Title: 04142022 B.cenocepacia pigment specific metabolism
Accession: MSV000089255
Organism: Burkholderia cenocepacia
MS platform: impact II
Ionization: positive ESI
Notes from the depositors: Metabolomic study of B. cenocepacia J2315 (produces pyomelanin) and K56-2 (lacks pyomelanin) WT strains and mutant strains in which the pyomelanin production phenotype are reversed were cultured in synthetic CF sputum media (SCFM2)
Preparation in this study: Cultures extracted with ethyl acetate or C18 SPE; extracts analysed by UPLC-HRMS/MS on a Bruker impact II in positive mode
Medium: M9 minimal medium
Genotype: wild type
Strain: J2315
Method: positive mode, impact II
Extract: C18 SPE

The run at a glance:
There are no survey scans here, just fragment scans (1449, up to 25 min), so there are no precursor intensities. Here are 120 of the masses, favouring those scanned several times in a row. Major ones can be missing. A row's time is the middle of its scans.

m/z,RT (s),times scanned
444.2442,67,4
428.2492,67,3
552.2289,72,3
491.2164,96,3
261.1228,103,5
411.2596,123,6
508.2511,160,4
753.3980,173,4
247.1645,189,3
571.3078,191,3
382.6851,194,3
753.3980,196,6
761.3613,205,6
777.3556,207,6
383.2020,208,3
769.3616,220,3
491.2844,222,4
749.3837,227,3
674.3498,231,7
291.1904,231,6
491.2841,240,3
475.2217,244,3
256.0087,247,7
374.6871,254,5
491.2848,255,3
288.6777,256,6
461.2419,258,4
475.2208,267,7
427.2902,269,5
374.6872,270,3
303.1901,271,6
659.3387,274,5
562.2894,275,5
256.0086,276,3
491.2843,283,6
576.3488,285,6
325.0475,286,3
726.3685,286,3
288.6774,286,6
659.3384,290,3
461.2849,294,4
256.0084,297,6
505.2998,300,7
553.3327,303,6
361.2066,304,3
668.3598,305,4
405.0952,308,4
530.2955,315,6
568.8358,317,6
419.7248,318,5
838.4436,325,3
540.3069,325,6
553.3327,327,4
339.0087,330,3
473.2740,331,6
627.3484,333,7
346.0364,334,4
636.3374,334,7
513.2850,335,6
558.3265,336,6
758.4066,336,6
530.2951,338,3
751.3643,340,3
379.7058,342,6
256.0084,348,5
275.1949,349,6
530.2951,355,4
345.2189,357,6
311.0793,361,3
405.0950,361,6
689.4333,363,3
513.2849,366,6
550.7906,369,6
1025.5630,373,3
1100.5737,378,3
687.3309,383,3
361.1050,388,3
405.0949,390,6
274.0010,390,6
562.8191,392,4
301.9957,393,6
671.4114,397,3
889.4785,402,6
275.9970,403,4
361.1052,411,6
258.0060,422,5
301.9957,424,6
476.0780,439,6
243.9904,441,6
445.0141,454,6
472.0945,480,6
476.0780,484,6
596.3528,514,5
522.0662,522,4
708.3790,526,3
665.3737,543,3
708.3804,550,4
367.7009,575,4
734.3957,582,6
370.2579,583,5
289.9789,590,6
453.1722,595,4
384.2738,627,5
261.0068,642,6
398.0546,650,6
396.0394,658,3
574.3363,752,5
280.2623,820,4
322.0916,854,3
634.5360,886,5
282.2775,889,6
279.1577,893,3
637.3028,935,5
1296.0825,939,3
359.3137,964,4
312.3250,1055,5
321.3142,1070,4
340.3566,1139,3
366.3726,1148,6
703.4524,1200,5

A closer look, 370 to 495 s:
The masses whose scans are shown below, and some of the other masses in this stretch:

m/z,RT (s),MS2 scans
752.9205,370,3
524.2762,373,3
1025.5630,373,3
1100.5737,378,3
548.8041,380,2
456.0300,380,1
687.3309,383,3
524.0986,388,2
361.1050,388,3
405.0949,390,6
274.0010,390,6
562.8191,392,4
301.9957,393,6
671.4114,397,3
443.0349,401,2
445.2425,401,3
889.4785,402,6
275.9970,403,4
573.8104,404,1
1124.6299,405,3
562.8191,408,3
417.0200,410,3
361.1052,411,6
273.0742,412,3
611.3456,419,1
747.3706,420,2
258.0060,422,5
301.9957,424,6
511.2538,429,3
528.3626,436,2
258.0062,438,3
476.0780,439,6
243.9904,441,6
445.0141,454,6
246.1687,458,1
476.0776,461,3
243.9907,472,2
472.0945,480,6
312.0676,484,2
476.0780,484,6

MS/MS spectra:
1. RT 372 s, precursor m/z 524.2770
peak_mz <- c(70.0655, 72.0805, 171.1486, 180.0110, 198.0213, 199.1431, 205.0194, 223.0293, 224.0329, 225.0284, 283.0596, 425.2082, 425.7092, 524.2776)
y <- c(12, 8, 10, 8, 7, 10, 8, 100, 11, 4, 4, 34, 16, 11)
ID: By mass alone: 72.0805 C4H10N+, 70.0655 C4H8N+.

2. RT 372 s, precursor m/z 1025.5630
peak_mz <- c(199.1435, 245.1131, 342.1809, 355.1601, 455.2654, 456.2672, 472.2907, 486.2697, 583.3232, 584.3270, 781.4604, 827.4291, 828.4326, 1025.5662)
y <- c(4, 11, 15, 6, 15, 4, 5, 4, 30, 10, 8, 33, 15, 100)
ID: No confident match or formula.

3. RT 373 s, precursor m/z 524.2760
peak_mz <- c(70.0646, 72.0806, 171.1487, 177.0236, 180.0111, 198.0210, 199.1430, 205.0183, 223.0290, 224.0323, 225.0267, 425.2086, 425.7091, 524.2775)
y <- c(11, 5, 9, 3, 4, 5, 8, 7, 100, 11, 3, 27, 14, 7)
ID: By mass alone: 72.0806 C4H10N+, 70.0646 C4H8N+.

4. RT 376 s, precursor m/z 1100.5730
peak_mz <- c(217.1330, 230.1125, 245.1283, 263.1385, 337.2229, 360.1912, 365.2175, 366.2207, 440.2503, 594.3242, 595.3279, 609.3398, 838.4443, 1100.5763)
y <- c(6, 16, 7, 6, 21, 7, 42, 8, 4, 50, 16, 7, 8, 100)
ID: Ion formula C55H78N11O13+; adduct and structure open. Likely class: Carboxylic acids and derivatives.
Annotated peaks: 217.1330 C13H17N2O+; 230.1125 C9H16N3O4+; 245.1283 C14H17N2O2+; 263.1385 C14H19N2O3+; 1100.5763 precursor

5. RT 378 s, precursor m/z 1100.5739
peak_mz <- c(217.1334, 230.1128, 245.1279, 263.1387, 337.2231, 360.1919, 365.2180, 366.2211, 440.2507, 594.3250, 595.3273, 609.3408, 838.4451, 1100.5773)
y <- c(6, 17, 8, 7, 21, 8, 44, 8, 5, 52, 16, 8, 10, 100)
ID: Ion formula C55H78N11O13+; adduct and structure open. Likely class: Carboxylic acids and derivatives.
Annotated peaks: 217.1334 C13H17N2O+; 245.1279 C14H17N2O2+; 263.1387 C14H19N2O3+; 1100.5773 precursor

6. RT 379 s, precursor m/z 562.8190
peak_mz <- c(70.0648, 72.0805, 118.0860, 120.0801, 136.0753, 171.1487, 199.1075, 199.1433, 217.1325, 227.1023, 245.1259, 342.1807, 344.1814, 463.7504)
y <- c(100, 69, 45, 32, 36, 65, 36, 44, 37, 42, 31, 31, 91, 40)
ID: By mass alone: 120.0801 C8H10N+, 118.0860 C5H12NO2+, 72.0805 C4H10N+, 70.0648 C4H8N+.

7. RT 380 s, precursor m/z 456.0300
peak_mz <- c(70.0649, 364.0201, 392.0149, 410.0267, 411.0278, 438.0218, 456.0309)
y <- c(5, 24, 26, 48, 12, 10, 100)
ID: Losses from the precursor: H2O to 438.0218, CH2O2 to 410.0267, CH2O2 + H2O to 392.0149. By mass alone: 70.0649 C4H8N+.

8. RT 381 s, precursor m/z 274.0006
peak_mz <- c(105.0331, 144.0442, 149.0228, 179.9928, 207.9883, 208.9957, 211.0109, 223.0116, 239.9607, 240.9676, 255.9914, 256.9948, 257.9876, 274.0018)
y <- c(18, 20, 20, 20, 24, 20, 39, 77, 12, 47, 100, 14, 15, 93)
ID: Ion C10H12NO2S3+, likely [M+H]+ of C10H11NO2S3; structure open.
Annotated peaks: 105.0331 C7H5O+; 144.0442 C9H6NO+; 179.9928 C8H6NS2+; 207.9883 C9H6NOS2+; 208.9957 C9H7NOS2+•; 211.0109 C9H9NOS2+•; 223.0116 C10H9NOS2+•; 239.9607 C9H6NOS3+; 240.9676 C9H7NOS3+•; 255.9914 C10H10NOS3+; 274.0018 precursor

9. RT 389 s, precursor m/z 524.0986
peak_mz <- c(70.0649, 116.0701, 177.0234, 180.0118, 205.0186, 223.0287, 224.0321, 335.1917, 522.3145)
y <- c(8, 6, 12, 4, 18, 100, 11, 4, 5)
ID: By mass alone: 116.0701 C5H10NO2+, 70.0649 C4H8N+. Candidate ion formulas, none certain: C26H22NO9S+, score 0.11.

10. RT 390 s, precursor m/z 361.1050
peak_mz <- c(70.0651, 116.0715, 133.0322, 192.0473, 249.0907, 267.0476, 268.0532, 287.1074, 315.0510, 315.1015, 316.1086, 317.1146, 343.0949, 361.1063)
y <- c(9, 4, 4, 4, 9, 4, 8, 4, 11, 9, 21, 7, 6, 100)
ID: Losses from the precursor: H2O to 343.0949, CH2O2 to 315.1015. By mass alone: 116.0715 C5H10NO2+, 70.0651 C4H8N+. Candidate ion formulas, none certain: C14H21N2O7S+, score 0.50.

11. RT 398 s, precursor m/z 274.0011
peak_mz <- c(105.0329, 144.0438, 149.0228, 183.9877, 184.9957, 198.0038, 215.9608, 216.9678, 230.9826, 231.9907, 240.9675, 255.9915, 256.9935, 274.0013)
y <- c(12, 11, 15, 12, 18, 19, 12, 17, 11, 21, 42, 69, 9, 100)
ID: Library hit: 7-hydroxy-5,8-bis(methylsulanyl)-4H-1,4-benzothiazin-3-one; C10H11NO2S3; [M+H]+; CSc1cc(O)c(SC)c2c1NC(=O)CS2.
Annotated peaks: 183.9877 C7H6NOS2+; 184.9957 C7H7NOS2+•; 198.0038 C8H8NOS2+; 215.9608 C7H6NOS3+; 216.9678 C7H7NOS3+•; 230.9826 C8H9NOS3+•; 231.9907 C8H10NOS3+; 240.9675 C9H7NOS3+•; 255.9915 C10H10NOS3+; 274.0013 precursor

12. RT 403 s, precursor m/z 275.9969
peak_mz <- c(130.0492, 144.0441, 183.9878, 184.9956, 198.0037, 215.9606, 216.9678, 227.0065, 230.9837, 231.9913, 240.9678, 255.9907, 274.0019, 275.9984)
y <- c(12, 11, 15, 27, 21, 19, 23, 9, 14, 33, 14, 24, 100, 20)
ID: Losses from the precursor: HF to 255.9907.

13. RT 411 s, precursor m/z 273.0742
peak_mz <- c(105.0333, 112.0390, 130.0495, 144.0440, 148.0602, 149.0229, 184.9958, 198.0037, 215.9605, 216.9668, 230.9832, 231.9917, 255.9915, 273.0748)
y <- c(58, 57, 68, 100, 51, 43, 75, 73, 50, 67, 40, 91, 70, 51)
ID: Ion C15H13O5+, likely [M+H]+ of C15H12O5; structure open. Some main peaks are unassigned, so the spectrum may be mixed.

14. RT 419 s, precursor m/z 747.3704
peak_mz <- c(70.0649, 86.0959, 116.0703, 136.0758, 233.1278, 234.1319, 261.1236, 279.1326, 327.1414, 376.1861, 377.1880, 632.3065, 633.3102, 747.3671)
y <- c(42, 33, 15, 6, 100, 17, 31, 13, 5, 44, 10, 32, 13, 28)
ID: Ion C39H51N6O9+, likely [M+H]+ of C39H50N6O9; structure open. Likely class: Polypeptides.
Ranked candidates for C39H50N6O9 [M+H]+: CC(C)CC(NC(=O)C(Cc1ccccc1)NC(=O)C1CCC(=O)N1)C(=O)N1CCCC1C(=O)NC(Cc1ccc(O)cc1)C(=O)N1CCCC1C(=O)O (in silico): 16%; other: 84%
Annotated peaks: 70.0649 C4H8N+; 86.0959 C5H12N+; 116.0703 C5H10NO2+; 136.0758 C8H10NO+; 233.1278 C13H17N2O2+; 261.1236 C14H17N2O3+; 279.1326 C14H19N2O4+; 376.1861 C19H26N3O5+; 632.3065 C34H42N5O7+; 747.3671 precursor

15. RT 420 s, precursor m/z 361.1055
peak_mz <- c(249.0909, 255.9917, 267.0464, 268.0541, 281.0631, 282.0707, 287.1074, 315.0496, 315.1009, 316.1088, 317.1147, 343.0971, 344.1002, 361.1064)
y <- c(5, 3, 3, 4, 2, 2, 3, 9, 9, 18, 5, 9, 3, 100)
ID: Ion C22H17O5+, likely [M+H]+ of C22H16O5; structure open.
Ranked candidates for C22H16O5 [M+H]+: Cc1ccc2c(c1C)C(=O)OC21c2ccc(O)cc2Oc2cc(O)ccc21: 9%; CC1C=CC2=C(C=C1)C1(OC2=O)c2ccc(O)cc2Oc2cc(O)ccc21: 5%; Cc1c(O)ccc2c1Oc1c(ccc(O)c1C)C21OC(=O)c2ccccc21: 5%; Cc1cc2c(cc1C)C1(OC2=O)c2ccc(O)cc2Oc2cc(O)ccc21: 4%; CCc1ccc2c(c1)C1(OC2=O)c2ccc(O)cc2Oc2cc(O)ccc21: 3%; other: 74%
Annotated peaks: 249.0909 C17H13O2+; 287.1074 C20H15O2+; 315.1009 C21H15O3+; 316.1088 C21H16O3+•; 343.0971 C22H15O4+; 361.1064 precursor

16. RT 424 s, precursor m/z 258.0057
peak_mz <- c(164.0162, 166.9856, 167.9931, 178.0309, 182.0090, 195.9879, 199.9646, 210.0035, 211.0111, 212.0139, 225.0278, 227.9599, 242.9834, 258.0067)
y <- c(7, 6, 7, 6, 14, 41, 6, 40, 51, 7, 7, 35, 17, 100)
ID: Ion C10H12NOS3+, likely [M+H]+ of C10H11NOS3; structure open.
Annotated peaks: 164.0162 C8H6NOS+; 166.9856 C7H5NS2+•; 167.9931 C7H6NS2+; 178.0309 C9H8NOS+; 182.0090 C8H8NS2+; 195.9879 C8H6NOS2+; 199.9646 C7H6NS3+; 210.0035 C9H8NOS2+; 211.0111 C9H9NOS2+•; 225.0278 C10H11NOS2+•; 227.9599 C8H6NOS3+; 242.9834 C9H9NOS3+•; 258.0067 precursor

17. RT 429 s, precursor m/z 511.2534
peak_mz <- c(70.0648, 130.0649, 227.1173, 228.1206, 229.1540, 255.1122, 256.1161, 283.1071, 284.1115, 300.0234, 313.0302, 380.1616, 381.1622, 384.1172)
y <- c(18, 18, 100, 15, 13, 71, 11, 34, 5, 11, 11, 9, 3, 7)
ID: Ion C27H35N4O6+, likely [M+H]+ of C27H34N4O6; structure open.
Annotated peaks: 70.0648 C4H8N+; 130.0649 C9H8N+; 227.1173 C14H15N2O+; 229.1540 C11H21N2O3+; 255.1122 C15H15N2O2+; 283.1071 C16H15N2O3+; 384.1172 C19H18N3O6+

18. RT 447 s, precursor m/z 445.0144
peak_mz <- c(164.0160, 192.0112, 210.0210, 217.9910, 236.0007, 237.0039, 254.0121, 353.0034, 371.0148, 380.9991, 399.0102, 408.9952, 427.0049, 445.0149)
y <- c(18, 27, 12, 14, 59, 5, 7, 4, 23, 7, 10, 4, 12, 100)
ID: Best ion formula, uncertain: C19H13N2O7S2+.
Annotated peaks: 164.0160 C8H6NOS+; 192.0112 C9H6NO2S+; 210.0210 C9H8NO3S+; 236.0007 C10H6NO4S+; 254.0121 C10H8NO5S+; 353.0034 C17H9N2O3S2+; 371.0148 C17H11N2O4S2+; 399.0102 C18H11N2O5S2+; 427.0049 C19H11N2O6S2+; 445.0149 precursor

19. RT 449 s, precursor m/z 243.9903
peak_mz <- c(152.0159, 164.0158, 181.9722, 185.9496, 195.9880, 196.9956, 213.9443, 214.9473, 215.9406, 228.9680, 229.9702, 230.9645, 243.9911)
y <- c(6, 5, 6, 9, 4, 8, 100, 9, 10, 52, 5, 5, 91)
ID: Ion C9H10NOS3+, likely [M+H]+ of C9H9NOS3; structure open.
Ranked candidates for C9H9NOS3 [M+H]+: CSc1nc2ccc(O)c(SC)c2s1 (in silico): 8%; CSc1cc(O)c2nc(SC)sc2c1 (in silico): 5%; CSc1nc2c(SC)cc(O)cc2s1 (in silico): 3%; other: 84%
Annotated peaks: 152.0159 C7H6NOS+; 164.0158 C8H6NOS+; 181.9722 C7H4NOS2+; 185.9496 C6H4NS3+; 195.9880 C8H6NOS2+; 213.9443 C7H4NOS3+; 228.9680 C8H7NOS3+•; 243.9911 precursor

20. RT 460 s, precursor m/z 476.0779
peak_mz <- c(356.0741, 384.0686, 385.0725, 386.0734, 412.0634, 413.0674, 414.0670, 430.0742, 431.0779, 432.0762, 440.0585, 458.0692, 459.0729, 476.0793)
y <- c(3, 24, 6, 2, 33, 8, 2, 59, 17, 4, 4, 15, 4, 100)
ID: Losses from the precursor: H2O to 458.0692, CH2O2 to 430.0742, CH2O2 + H2O to 412.0634. Candidate ion formulas, none certain: C17H22N3O9S2+, score 0.15; C16H18N3O14+, score 0.11.

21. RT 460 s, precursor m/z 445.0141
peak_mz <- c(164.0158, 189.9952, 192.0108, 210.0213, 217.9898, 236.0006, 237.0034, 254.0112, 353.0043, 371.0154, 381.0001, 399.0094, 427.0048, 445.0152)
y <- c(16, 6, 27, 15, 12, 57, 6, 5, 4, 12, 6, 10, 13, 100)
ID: Best ion formula, uncertain: C19H13N2O7S2+.
Annotated peaks: 164.0158 C8H6NOS+; 192.0108 C9H6NO2S+; 210.0213 C9H8NO3S+; 236.0006 C10H6NO4S+; 254.0112 C10H8NO5S+; 353.0043 C17H9N2O3S2+; 371.0154 C17H11N2O4S2+; 399.0094 C18H11N2O5S2+; 427.0048 C19H11N2O6S2+; 445.0152 precursor

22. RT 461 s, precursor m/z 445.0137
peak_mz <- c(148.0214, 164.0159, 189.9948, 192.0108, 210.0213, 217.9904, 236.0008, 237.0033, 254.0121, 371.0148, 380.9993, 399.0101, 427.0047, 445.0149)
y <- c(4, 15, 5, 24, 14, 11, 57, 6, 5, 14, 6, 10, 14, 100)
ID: Best ion formula, uncertain: C19H13N2O7S2+.
Annotated peaks: 148.0214 C8H6NS+; 164.0159 C8H6NOS+; 192.0108 C9H6NO2S+; 210.0213 C9H8NO3S+; 236.0008 C10H6NO4S+; 254.0121 C10H8NO5S+; 371.0148 C17H11N2O4S2+; 399.0101 C18H11N2O5S2+; 427.0047 C19H11N2O6S2+; 445.0149 precursor

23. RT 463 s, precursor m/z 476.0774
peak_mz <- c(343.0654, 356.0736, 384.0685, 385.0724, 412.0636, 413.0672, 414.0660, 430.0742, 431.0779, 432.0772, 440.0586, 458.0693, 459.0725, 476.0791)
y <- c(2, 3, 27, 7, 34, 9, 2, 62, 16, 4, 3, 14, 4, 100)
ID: Losses from the precursor: H2O to 458.0693, CH2O2 to 430.0742, CH2O2 + H2O to 412.0636. Candidate ion formulas, none certain: C16H18N3O14+, score 0.17.

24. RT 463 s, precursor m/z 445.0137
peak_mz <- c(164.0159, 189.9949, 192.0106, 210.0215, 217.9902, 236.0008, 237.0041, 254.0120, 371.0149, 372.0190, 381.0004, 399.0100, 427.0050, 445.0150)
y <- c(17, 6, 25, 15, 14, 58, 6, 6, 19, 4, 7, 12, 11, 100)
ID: Best ion formula, uncertain: C19H13N2O7S2+.
Annotated peaks: 164.0159 C8H6NOS+; 192.0106 C9H6NO2S+; 210.0215 C9H8NO3S+; 236.0008 C10H6NO4S+; 254.0120 C10H8NO5S+; 371.0149 C17H11N2O4S2+; 399.0100 C18H11N2O5S2+; 427.0050 C19H11N2O6S2+; 445.0150 precursor

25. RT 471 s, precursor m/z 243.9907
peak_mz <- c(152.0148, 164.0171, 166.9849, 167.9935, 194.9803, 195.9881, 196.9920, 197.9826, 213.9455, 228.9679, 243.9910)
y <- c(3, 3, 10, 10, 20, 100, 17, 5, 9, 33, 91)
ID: Ion C9H10NOS3+, likely [M+H]+ of C9H9NOS3; structure open. Likely class: Benzothiazoles.
Ranked candidates for C9H9NOS3 [M+H]+: CSc1c(O)cc2scnc2c1SC (in silico): 7%; CSc1nc2ccc(O)c(SC)c2s1 (in silico): 4%; other: 89%
Annotated peaks: 167.9935 C7H6NS2+; 194.9803 C8H5NOS2+•; 195.9881 C8H6NOS2+; 213.9455 C7H4NOS3+; 228.9679 C8H7NOS3+•; 243.9910 precursor

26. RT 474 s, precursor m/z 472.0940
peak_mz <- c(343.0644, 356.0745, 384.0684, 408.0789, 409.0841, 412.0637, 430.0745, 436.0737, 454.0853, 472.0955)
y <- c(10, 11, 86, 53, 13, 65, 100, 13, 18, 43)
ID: Losses from the precursor: H2O to 454.0853, 2 H2O to 436.0737, CH2O2 + H2O to 408.0789. Candidate ion formulas, none certain: C25H18N3O5S+, score 0.26.

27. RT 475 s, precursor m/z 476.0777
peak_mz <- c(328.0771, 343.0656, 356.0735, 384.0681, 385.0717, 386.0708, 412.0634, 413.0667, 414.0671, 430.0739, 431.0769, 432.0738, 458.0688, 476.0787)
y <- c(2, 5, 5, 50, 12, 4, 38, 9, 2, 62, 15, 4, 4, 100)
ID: Losses from the precursor: CH2O2 to 430.0739, CH2O2 + H2O to 412.0634. Candidate ion formulas, none certain: C16H18N3O14+, score 0.13.

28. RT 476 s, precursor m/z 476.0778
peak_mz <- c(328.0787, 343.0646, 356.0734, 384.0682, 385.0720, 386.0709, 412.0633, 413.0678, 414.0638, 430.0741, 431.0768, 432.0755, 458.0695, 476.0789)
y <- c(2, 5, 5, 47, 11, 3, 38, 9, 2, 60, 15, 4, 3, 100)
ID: Losses from the precursor: CH2O2 to 430.0741, CH2O2 + H2O to 412.0633. Candidate ion formulas, none certain: C16H18N3O14+, score 0.11.

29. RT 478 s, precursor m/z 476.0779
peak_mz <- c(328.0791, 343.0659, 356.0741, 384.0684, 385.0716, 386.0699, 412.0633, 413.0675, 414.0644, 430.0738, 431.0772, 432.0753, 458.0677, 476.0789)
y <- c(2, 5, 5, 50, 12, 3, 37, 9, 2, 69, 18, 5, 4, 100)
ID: Losses from the precursor: CH2O2 to 430.0738, CH2O2 + H2O to 412.0633. Candidate ion formulas, none certain: C16H18N3O14+, score 0.10.

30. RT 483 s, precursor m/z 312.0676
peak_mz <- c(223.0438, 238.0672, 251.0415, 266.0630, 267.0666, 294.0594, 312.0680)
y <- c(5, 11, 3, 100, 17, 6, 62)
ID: Losses from the precursor: CH2O2 to 266.0630, C2H2O3 to 238.0672.

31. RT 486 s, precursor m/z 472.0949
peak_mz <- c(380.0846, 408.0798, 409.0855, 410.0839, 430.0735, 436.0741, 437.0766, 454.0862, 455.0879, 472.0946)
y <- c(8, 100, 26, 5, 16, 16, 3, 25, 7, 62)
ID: Losses from the precursor: H2O to 454.0862, 2 H2O to 436.0741, CH2O2 + H2O to 408.0798. Candidate ion formulas, none certain: C25H18N3O5S+, score 0.18; C19H17F3N3O8+, score 0.13.

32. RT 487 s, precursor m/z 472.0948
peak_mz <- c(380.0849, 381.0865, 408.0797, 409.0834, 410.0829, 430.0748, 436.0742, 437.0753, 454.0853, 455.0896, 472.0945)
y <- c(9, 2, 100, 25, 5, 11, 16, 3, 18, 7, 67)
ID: Losses from the precursor: H2O to 454.0853, 2 H2O to 436.0742, CH2O2 + H2O to 408.0797. Candidate ion formulas, none certain: C25H18N3O5S+, score 0.13.

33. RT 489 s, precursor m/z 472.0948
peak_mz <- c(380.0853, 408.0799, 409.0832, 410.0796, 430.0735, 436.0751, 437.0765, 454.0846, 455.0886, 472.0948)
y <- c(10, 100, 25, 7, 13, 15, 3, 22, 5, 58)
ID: Losses from the precursor: H2O to 454.0846, 2 H2O to 436.0751, CH2O2 + H2O to 408.0799. Candidate ion formulas, none certain: C19H17F3N3O8+, score 0.17.

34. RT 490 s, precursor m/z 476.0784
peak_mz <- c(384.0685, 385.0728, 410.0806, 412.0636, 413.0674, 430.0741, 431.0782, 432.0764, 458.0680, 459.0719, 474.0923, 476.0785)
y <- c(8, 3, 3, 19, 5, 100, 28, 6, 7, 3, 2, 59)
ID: Losses from the precursor: CH2O2 to 430.0741, CH2O2 + H2O to 412.0636.

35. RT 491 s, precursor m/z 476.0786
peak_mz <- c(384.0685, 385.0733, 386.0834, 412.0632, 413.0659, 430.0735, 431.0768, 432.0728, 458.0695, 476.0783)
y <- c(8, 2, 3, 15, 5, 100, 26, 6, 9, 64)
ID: Losses from the precursor: CH2O2 to 430.0735, CH2O2 + H2O to 412.0632.

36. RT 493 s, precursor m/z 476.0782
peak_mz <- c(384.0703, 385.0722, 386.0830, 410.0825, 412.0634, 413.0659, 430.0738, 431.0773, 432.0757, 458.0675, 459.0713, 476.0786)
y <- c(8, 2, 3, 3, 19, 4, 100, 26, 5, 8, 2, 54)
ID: Losses from the precursor: CH2O2 to 430.0738, CH2O2 + H2O to 412.0634.

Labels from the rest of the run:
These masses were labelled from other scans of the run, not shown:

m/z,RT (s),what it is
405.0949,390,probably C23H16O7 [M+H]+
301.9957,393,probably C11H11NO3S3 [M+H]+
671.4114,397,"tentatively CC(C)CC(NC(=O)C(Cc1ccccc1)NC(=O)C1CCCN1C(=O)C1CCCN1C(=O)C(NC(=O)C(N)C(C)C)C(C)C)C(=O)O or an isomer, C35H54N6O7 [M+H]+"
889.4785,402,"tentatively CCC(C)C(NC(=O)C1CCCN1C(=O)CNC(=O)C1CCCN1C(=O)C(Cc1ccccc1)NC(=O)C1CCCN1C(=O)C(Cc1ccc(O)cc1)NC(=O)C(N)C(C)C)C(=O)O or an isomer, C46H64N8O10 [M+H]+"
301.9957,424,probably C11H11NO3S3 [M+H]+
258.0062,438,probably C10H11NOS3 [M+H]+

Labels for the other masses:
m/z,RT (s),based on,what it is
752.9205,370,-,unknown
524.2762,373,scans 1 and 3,unknown
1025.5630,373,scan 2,unknown
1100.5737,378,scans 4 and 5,C55H78N11O13+
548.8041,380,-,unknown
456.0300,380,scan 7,unknown
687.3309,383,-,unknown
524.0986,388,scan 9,unknown
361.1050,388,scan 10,unknown
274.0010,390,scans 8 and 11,"putatively 7-hydroxy-5,8-bis(methylsulanyl)-4H-1,4-benzothiazin-3-one, C10H11NO2S3 [M+H]+"
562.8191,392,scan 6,unknown
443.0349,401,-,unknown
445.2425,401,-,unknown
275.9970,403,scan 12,unknown
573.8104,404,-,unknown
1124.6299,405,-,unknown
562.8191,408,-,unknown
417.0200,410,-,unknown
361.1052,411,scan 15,probably C22H16O5 [M+H]+
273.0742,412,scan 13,probably C15H12O5 [M+H]+ (the spectrum may be mixed)
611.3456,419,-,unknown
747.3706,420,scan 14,probably C39H50N6O9 [M+H]+
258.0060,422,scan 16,probably C10H11NOS3 [M+H]+
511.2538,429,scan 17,probably C27H34N4O6 [M+H]+
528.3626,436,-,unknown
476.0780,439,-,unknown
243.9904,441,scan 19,probably C9H9NOS3 [M+H]+
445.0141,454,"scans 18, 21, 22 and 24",tentatively C19H13N2O7S2+
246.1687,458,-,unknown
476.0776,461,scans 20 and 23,unknown
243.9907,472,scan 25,probably C9H9NOS3 [M+H]+
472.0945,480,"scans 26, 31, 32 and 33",unknown
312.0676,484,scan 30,unknown
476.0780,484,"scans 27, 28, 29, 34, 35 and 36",unknown